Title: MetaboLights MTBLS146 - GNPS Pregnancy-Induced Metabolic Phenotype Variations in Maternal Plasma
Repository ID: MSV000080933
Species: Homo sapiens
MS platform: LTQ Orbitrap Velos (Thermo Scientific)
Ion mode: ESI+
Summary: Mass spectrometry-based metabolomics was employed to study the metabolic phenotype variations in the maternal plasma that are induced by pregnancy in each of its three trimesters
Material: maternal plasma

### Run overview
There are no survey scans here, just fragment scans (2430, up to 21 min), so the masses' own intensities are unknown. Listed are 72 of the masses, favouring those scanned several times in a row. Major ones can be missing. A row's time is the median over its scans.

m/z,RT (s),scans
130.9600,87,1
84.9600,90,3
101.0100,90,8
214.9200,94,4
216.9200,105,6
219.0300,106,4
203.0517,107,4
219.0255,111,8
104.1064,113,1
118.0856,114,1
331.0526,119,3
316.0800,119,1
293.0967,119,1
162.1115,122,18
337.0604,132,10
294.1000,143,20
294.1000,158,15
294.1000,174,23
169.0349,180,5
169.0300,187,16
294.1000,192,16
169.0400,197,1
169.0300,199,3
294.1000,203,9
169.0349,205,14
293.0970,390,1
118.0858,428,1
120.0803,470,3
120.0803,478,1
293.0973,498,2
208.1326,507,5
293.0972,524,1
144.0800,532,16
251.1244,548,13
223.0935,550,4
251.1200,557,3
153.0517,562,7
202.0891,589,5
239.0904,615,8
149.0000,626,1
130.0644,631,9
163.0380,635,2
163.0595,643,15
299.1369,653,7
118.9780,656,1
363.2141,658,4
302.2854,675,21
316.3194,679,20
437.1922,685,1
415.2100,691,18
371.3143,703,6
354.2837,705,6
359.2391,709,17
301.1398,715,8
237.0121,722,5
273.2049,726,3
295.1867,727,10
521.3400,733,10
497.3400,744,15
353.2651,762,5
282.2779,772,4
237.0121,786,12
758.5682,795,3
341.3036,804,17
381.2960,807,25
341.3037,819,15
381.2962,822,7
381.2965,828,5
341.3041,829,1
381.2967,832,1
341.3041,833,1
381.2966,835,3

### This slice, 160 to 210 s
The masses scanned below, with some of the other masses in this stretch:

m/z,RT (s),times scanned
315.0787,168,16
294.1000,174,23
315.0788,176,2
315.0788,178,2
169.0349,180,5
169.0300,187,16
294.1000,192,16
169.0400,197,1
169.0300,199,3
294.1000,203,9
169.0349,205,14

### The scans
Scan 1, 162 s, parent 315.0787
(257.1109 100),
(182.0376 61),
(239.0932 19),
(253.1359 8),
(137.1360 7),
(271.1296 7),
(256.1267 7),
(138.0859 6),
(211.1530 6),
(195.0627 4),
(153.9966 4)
Tentative composition C10H16N2NaO8+. This scan alone may not settle the call. Some main peaks are unassigned, so the spectrum may be mixed.

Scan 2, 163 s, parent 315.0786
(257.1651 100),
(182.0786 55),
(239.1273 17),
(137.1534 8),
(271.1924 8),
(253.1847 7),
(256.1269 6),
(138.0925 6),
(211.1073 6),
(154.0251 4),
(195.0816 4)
Tentative composition C10H16N2NaO8+. This scan alone may not settle the call. Some main peaks are unassigned, so the spectrum may be mixed.

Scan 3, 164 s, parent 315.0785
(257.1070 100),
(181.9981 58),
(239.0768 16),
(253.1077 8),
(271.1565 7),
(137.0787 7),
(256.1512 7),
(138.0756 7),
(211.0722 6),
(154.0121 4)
Tentative composition C10H16N2NaO8+. This scan alone may not settle the call. Some main peaks are unassigned, so the spectrum may be mixed.

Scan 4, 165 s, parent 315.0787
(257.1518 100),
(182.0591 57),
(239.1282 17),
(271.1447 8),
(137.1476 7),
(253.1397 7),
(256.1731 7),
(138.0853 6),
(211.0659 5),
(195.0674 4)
Tentative composition C10H16N2NaO8+. This scan alone may not settle the call. Some main peaks are unassigned, so the spectrum may be mixed.

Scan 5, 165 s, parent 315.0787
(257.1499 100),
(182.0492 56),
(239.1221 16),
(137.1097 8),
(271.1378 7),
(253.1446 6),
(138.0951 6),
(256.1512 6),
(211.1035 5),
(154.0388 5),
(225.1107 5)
Tentative composition C10H16N2NaO8+. This scan alone may not settle the call. Some main peaks are unassigned, so the spectrum may be mixed.

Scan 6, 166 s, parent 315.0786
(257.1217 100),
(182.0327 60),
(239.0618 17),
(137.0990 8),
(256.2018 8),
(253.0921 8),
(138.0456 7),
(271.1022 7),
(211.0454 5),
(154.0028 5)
Tentative composition C10H16N2NaO8+. This scan alone may not settle the call. Some main peaks are unassigned, so the spectrum may be mixed.

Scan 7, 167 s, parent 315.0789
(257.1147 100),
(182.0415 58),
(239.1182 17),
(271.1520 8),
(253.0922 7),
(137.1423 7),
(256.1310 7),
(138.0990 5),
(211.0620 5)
Ion formula C10H16N2NaO8+; adduct and structure open. This scan alone may not settle the call. Some main peaks are unassigned, so the spectrum may be mixed.

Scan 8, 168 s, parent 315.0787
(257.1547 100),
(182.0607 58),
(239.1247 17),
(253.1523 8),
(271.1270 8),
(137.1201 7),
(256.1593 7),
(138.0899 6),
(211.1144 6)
Tentative composition C10H16N2NaO8+. This scan alone may not settle the call. Some main peaks are unassigned, so the spectrum may be mixed.

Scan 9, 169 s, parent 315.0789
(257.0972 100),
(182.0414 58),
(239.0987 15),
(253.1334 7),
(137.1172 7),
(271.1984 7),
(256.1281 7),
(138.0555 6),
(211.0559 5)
Ion formula C10H16N2NaO8+; adduct and structure open. This scan alone may not settle the call. Some main peaks are unassigned, so the spectrum may be mixed.

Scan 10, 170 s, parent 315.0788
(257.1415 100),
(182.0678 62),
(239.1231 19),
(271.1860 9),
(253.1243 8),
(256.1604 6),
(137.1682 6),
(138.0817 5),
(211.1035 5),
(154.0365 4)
Tentative composition C10H16N2NaO8+. This scan alone may not settle the call. Some main peaks are unassigned, so the spectrum may be mixed.

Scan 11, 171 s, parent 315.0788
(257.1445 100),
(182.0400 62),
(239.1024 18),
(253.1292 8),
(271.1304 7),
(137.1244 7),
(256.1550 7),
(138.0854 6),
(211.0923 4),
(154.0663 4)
Tentative composition C10H16N2NaO8+. This scan alone may not settle the call. Some main peaks are unassigned, so the spectrum may be mixed.

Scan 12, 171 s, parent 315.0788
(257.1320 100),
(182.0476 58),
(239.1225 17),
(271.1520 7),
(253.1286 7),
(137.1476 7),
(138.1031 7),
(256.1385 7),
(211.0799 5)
Tentative composition C10H16N2NaO8+. This scan alone may not settle the call. Some main peaks are unassigned, so the spectrum may be mixed.

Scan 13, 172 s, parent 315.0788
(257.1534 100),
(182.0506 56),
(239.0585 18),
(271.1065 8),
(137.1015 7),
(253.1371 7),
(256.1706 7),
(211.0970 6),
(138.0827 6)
Tentative composition C10H16N2NaO8+. This scan alone may not settle the call. Some main peaks are unassigned, so the spectrum may be mixed.

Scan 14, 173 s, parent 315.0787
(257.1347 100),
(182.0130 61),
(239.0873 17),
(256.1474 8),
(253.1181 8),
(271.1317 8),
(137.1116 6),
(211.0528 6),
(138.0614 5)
Tentative composition C10H16N2NaO8+. This scan alone may not settle the call. Some main peaks are unassigned, so the spectrum may be mixed.

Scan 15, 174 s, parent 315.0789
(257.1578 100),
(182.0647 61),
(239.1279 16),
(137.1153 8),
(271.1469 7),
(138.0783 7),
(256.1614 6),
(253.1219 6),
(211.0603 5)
Tentative composition C10H16N2NaO8+. This scan alone may not settle the call. Some main peaks are unassigned, so the spectrum may be mixed.

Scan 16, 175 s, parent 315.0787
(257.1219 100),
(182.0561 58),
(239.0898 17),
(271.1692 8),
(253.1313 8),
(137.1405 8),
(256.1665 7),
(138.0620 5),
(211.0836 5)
Tentative composition C10H16N2NaO8+. This scan alone may not settle the call. Some main peaks are unassigned, so the spectrum may be mixed.

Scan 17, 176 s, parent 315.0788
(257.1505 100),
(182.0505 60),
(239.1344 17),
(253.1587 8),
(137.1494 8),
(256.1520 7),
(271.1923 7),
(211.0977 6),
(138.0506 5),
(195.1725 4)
Tentative composition C10H16N2NaO8+. This scan alone may not settle the call. Some main peaks are unassigned, so the spectrum may be mixed.

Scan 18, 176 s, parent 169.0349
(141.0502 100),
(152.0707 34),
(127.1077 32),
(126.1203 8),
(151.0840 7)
Tentative composition C5H5N4O3+. This scan alone may not settle the call. Some main peaks are unassigned, so the spectrum may be mixed.

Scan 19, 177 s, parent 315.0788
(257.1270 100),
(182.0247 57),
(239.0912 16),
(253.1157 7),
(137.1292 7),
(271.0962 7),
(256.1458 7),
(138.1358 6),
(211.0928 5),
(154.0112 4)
Tentative composition C10H16N2NaO8+. This scan alone may not settle the call. Some main peaks are unassigned, so the spectrum may be mixed.

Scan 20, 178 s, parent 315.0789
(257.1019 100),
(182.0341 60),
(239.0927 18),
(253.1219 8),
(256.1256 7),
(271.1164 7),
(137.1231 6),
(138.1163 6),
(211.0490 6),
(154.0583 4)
Tentative composition C10H16N2NaO8+. This scan alone may not settle the call. Some main peaks are unassigned, so the spectrum may be mixed.

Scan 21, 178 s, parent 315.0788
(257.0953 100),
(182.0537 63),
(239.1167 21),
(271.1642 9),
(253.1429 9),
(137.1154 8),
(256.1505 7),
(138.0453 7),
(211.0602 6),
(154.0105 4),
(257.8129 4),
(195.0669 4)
Tentative composition C10H16N2NaO8+. This scan alone may not settle the call. Some main peaks are unassigned, so the spectrum may be mixed.

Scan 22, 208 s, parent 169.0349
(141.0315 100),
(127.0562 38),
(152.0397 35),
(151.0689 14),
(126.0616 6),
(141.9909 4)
Ion formula C5H5N4O3+; adduct and structure open. This scan alone may not settle the call. Some main peaks are unassigned, so the spectrum may be mixed.

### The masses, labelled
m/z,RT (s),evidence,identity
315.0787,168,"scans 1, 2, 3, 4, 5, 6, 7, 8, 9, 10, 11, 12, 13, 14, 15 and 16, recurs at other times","tentatively C10H16N2NaO8+ (the spectrum may be mixed) (perhaps background, or a peak's tail)"
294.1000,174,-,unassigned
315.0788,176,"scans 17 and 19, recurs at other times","tentatively C10H16N2NaO8+ (the spectrum may be mixed) (perhaps background, or a peak's tail)"
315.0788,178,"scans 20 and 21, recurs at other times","tentatively C10H16N2NaO8+ (the spectrum may be mixed) (perhaps background, or a peak's tail)"
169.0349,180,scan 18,tentatively C5H5N4O3+ (the spectrum may be mixed)
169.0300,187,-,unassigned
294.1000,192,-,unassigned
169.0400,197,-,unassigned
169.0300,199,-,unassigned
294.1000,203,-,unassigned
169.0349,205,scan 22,probably C5H5N4O3+ (the spectrum may be mixed)